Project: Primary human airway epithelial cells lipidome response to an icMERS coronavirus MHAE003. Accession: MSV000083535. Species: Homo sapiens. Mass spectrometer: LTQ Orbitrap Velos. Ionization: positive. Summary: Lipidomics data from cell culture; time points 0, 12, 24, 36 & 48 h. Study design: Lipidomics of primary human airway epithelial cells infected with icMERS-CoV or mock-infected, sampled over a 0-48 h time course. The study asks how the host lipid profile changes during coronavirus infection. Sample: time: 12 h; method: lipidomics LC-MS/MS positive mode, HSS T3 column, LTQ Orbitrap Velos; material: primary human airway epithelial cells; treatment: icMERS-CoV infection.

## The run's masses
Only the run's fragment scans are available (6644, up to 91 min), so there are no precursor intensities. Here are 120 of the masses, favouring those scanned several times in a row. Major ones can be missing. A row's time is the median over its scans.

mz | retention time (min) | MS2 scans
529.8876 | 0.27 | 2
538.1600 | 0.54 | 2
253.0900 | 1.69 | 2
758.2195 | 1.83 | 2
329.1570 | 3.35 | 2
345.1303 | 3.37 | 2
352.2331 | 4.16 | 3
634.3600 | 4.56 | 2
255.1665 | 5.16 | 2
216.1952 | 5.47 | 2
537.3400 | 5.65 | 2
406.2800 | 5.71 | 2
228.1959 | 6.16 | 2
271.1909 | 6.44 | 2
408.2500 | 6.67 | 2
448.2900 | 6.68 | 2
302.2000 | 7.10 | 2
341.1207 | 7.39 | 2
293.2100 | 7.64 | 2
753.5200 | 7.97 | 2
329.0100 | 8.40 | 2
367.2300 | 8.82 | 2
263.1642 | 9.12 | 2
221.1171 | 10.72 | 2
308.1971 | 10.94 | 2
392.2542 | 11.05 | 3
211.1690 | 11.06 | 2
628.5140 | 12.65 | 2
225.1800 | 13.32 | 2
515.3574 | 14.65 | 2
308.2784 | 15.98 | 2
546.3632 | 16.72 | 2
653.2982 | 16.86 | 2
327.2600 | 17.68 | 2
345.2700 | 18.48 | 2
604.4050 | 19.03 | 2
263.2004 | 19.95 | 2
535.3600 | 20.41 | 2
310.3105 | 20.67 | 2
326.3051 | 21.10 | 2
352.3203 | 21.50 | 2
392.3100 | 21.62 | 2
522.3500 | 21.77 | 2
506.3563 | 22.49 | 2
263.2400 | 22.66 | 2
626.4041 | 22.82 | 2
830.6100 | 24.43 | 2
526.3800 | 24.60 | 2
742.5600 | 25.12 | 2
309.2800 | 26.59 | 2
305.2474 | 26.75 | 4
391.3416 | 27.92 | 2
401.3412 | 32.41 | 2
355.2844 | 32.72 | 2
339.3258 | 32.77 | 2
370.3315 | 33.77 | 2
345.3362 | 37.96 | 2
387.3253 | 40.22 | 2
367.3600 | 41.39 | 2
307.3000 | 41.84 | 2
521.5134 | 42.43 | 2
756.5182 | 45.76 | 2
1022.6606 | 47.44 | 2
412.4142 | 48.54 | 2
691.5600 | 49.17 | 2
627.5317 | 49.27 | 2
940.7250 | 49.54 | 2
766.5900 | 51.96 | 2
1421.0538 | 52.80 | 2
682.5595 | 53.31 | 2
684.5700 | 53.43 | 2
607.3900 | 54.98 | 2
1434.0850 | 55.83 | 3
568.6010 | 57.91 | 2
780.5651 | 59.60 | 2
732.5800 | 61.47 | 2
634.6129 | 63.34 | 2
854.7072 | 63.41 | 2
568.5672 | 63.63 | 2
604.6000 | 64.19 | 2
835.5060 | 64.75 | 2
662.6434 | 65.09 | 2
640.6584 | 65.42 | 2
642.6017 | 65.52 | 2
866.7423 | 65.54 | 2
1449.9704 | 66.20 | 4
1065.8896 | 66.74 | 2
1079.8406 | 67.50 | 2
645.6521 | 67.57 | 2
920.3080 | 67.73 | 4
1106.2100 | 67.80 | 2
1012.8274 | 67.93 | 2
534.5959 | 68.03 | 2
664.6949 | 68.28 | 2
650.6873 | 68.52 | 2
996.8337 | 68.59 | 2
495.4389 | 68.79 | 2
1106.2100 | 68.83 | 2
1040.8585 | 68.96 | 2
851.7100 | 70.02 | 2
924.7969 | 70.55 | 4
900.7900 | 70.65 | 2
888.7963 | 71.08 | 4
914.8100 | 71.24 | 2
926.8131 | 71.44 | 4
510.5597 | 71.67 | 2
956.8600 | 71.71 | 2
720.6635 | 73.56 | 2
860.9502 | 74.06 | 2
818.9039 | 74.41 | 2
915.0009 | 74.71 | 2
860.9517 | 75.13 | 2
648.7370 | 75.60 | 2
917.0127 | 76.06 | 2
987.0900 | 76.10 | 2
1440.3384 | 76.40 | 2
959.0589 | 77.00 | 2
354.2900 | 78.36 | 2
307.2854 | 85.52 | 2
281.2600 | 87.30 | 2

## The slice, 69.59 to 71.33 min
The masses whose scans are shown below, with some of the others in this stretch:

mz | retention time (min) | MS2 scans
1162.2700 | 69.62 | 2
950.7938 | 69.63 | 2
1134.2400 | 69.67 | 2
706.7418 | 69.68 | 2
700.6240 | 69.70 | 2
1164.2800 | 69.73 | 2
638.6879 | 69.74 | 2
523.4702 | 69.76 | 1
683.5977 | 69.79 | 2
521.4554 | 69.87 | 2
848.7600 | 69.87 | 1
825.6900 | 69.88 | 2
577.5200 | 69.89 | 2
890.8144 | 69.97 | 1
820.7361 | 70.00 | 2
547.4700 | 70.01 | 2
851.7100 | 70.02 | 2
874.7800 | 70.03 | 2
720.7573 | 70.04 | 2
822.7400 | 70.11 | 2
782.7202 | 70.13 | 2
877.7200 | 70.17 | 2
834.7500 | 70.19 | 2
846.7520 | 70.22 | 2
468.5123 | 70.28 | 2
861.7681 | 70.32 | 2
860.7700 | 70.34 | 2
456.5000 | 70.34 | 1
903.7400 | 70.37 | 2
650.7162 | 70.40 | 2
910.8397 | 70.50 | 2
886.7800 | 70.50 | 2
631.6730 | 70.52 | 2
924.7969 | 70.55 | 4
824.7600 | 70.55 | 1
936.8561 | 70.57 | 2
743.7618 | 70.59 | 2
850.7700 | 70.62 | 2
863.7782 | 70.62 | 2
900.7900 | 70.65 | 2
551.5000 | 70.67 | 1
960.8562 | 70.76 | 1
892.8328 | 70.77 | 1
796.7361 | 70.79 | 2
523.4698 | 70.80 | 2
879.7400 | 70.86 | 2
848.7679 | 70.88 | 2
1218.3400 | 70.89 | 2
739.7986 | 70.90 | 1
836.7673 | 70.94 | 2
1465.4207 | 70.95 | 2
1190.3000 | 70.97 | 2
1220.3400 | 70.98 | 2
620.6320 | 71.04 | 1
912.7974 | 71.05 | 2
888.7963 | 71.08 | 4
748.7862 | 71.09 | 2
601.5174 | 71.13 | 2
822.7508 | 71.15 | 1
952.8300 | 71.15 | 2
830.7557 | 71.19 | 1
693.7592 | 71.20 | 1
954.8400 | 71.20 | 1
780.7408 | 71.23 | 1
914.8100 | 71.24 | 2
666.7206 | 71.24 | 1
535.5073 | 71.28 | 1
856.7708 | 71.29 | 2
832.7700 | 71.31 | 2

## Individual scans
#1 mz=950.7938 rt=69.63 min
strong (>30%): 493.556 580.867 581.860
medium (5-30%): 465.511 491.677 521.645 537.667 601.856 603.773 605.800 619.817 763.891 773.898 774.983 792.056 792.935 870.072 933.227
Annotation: Ion formula probably C57H108NO9+. A better scan would help confirm this. Some main peaks are unassigned, so the spectrum may be mixed.

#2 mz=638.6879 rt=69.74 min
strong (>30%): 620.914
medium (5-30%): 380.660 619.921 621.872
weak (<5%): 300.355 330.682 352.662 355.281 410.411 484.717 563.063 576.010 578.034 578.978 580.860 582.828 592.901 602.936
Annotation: Likely inorganic or metal-containing ion.

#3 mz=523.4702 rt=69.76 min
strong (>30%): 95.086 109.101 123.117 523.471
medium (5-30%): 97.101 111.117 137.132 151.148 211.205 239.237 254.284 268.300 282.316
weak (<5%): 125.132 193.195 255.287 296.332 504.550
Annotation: Ion formula probably C33H63O4+.
Fragment ions: 95.086: C7H11+; 97.101: C7H13+; 109.101: C8H13+; 111.117: C8H15+; 123.117: C9H15+; 125.132: C9H17+; 137.132: C10H17+; 151.148: C11H19+; 193.195: C14H25+; 211.205: C14H27O+; 239.237: C16H31O+; 523.471: precursor

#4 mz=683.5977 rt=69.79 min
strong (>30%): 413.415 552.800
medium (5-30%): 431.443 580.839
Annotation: Ion formula probably C42H83O4S+. A better scan would help confirm this.

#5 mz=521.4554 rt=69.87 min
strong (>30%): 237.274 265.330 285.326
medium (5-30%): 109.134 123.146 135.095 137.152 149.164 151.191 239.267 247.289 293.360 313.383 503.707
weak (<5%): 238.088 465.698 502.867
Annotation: The ion is C33H61O4+. A better scan would help confirm this.

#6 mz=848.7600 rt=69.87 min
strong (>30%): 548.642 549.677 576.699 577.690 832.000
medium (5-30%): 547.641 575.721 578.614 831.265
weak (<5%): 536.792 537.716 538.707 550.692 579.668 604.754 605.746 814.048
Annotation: Ion formula probably C53H100NO6+. What was isolated is the M+2 isotope of that ion.

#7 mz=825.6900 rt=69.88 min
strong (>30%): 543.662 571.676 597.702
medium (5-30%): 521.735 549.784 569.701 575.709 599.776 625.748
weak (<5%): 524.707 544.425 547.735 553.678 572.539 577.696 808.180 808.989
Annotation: Ion formula probably C51H94NaO6+. A better scan would help confirm this.

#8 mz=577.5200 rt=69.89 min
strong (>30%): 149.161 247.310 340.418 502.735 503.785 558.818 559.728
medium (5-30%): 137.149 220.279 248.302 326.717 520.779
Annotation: The ion is C37H69O4+. A better scan would help confirm this.

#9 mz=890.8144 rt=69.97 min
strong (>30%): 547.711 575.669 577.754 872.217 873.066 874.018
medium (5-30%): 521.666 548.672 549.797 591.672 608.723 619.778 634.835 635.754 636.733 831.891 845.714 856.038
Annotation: Ion formula probably C56H108NO6+.

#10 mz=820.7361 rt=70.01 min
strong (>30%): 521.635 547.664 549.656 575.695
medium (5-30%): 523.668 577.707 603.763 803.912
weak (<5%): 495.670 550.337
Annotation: The ion is C51H98NO6+. A better scan would help confirm this.

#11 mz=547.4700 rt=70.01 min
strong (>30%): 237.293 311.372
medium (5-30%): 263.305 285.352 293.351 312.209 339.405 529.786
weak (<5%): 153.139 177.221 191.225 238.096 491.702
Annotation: The ion is C35H63O4+. A better scan would help confirm this.

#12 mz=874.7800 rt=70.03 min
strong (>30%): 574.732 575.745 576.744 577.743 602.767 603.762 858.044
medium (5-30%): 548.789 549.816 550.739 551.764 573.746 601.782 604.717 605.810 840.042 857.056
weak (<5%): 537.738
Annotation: The ion is C55H104NO6+. A better scan would help confirm this.

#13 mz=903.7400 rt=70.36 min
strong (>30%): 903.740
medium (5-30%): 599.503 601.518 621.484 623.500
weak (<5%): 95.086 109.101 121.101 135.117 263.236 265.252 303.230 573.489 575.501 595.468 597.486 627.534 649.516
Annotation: Ion C57H100NaO6+, likely [M+Na]+ of C57H100O6; structure open.
Fragment ions: 95.086: C7H11+; 109.101: C8H13+; 121.101: C9H13+; 135.117: C10H15+; 263.236: C18H31O+; 265.252: C18H33O+; 573.489: C37H65O4+; 595.468: C37H64NaO4+; 903.740: precursor

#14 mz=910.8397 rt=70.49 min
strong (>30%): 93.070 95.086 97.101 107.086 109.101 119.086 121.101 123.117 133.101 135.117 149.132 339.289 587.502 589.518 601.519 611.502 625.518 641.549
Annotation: Low-mass fragments fit 149.132 C11H17+, 135.117 C10H15+, 133.101 C10H13+, 123.117 C9H15+, 121.101 C9H13+, 119.086 C9H11+, 109.101 C8H13+, 107.086 C8H11+, 97.101 C7H13+, 95.086 C7H11+, 93.070 C7H9+.

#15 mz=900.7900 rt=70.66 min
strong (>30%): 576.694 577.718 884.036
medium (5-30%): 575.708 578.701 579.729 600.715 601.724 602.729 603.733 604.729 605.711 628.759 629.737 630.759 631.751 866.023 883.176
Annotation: Ion formula probably C57H104NO6+. What was isolated is the M+2 isotope of that ion.

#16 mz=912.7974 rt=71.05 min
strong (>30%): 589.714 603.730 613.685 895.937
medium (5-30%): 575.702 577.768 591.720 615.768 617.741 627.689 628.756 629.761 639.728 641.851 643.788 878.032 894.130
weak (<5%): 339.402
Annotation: Ion formula probably C58H106NO6+.

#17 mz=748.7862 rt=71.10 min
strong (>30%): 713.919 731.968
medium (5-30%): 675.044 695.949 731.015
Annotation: Ion formula probably C50H102NO2+. A better scan would help confirm this. Some main peaks are unassigned, so the spectrum may be mixed.

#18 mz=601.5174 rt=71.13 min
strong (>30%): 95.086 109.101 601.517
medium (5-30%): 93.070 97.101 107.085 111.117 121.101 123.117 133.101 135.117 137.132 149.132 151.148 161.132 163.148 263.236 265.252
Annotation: Ion C39H69O4+, likely [M+H-H2O]+ of C39H70O5; structure open.
Fragment ions: 93.070: C7H9+; 95.086: C7H11+; 97.101: C7H13+; 107.085: C8H11+; 109.101: C8H13+; 111.117: C8H15+; 121.101: C9H13+; 123.117: C9H15+; 133.101: C10H13+; 135.117: C10H15+; 137.132: C10H17+; 149.132: C11H17+; 151.148: C11H19+; 161.132: C12H17+; 163.148: C12H19+; 263.236: C18H31O+; 265.252: C18H33O+; 601.517: precursor

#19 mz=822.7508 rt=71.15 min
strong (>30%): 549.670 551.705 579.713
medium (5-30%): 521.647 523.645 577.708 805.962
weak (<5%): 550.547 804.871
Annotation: The ion is C51H100NO6+. A better scan would help confirm this.

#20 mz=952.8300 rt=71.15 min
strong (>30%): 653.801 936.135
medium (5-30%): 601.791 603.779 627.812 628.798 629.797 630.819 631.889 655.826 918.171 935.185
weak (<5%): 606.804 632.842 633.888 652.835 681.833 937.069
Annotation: Ion formula probably C61H110NO6+. Some main peaks are unassigned, so the spectrum may be mixed.

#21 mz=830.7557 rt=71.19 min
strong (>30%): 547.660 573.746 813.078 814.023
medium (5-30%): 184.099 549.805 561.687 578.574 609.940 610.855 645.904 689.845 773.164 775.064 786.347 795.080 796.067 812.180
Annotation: Ion formula probably C53H100NO5+. A better scan would help confirm this.

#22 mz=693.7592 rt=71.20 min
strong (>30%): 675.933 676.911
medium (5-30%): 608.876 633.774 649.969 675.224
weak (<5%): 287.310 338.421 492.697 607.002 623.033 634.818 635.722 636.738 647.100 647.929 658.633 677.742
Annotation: Likely inorganic or metal-containing ion.

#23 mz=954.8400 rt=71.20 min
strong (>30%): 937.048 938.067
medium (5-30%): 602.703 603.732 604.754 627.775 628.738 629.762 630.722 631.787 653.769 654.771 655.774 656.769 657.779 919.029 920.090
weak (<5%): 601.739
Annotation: Ion formula probably C61H112NO6+. A better scan would help confirm this. Some main peaks are unassigned, so the spectrum may be mixed.

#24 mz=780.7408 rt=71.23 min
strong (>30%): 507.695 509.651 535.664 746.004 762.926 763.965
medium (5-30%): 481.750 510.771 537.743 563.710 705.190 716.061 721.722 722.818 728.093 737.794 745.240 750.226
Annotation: Ion formula probably C49H98NO5+. A better scan would help confirm this.

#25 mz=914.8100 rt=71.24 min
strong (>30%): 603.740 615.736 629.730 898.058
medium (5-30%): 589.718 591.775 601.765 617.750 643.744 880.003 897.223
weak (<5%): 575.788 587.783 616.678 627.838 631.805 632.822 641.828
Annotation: Ion formula probably C58H108NO6+. A better scan would help confirm this.

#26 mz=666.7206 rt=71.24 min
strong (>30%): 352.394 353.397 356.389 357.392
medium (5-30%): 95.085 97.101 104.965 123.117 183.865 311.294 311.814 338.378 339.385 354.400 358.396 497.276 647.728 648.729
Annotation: Low-mass fragments fit 123.117 C9H15+, 97.101 C7H13+, 95.085 C7H11+.

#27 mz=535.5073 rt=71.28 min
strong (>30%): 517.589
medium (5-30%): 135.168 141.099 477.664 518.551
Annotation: Likely inorganic or metal-containing ion.

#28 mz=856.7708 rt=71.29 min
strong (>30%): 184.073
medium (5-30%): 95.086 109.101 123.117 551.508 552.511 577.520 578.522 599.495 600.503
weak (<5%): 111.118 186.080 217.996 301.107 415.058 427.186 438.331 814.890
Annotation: Low-mass fragments fit 123.117 C9H15+, 109.101 C8H13+, 95.086 C7H11+.

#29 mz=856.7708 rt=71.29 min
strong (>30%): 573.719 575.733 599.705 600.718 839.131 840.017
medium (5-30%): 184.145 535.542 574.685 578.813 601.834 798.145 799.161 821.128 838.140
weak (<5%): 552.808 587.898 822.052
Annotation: Ion formula probably C55H102NO5+. A better scan would help confirm this.

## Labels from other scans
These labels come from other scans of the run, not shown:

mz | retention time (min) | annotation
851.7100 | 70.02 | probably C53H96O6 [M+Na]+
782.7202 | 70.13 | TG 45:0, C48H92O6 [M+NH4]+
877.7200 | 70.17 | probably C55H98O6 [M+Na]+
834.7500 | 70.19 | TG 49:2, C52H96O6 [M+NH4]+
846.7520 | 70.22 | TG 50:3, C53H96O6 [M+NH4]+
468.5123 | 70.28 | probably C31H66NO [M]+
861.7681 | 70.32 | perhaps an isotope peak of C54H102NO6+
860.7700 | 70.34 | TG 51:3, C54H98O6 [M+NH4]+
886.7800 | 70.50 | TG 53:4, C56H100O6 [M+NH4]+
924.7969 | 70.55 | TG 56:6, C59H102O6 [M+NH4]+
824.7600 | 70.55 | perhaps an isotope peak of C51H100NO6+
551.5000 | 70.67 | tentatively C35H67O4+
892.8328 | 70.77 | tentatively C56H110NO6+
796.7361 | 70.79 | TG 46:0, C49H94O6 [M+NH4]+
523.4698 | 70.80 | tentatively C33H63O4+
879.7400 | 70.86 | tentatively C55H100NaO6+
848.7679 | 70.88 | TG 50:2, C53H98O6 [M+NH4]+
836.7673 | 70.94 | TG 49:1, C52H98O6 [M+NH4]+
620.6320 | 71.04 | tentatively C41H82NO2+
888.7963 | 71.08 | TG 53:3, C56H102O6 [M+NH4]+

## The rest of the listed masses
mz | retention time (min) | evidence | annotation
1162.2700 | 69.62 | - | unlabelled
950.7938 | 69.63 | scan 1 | tentatively C57H108NO9+ (the spectrum may be mixed)
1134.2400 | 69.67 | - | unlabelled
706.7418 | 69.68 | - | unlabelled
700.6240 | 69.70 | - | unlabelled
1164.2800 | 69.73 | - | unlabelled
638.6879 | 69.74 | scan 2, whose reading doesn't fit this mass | unlabelled
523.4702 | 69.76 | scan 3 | tentatively C33H63O4+
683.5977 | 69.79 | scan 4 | tentatively C42H83O4S+
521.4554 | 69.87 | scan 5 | probably C33H61O4+
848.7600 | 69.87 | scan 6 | perhaps an isotope peak of C53H100NO6+
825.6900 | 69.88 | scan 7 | tentatively C51H94NaO6+
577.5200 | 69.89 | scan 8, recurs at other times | probably C37H69O4+ (perhaps background, or a peak's tail)
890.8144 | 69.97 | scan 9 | tentatively C56H108NO6+
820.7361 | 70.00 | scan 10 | probably C51H98NO6+
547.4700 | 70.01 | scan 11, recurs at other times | probably C35H63O4+ (perhaps background, or a peak's tail)
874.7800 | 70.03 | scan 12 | probably C55H104NO6+
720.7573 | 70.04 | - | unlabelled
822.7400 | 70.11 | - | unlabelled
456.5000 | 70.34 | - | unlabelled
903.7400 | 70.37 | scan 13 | probably C57H100O6 [M+Na]+
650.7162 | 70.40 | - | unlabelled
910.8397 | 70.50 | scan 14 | unlabelled
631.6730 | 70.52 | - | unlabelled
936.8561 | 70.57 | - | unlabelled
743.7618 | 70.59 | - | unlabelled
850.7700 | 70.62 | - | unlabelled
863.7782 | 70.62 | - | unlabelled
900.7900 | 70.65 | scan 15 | perhaps an isotope peak of C57H104NO6+
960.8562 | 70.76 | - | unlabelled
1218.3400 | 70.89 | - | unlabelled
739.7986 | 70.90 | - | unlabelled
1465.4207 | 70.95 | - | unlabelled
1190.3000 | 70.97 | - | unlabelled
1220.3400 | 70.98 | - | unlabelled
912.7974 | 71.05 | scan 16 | tentatively C58H106NO6+
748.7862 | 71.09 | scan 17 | tentatively C50H102NO2+ (the spectrum may be mixed)
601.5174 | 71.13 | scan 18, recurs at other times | probably C39H70O5 [M+H-H2O]+ (perhaps background, or a peak's tail)
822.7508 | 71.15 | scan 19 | probably C51H100NO6+
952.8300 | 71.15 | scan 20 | tentatively C61H110NO6+ (the spectrum may be mixed)
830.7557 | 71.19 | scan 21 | tentatively C53H100NO5+
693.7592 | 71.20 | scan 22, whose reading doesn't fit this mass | unlabelled
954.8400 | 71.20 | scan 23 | tentatively C61H112NO6+ (the spectrum may be mixed)
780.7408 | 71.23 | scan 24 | tentatively C49H98NO5+
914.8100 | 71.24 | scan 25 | tentatively C58H108NO6+
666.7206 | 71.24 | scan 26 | unlabelled
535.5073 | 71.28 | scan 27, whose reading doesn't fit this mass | unlabelled
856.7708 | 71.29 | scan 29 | tentatively C55H102NO5+
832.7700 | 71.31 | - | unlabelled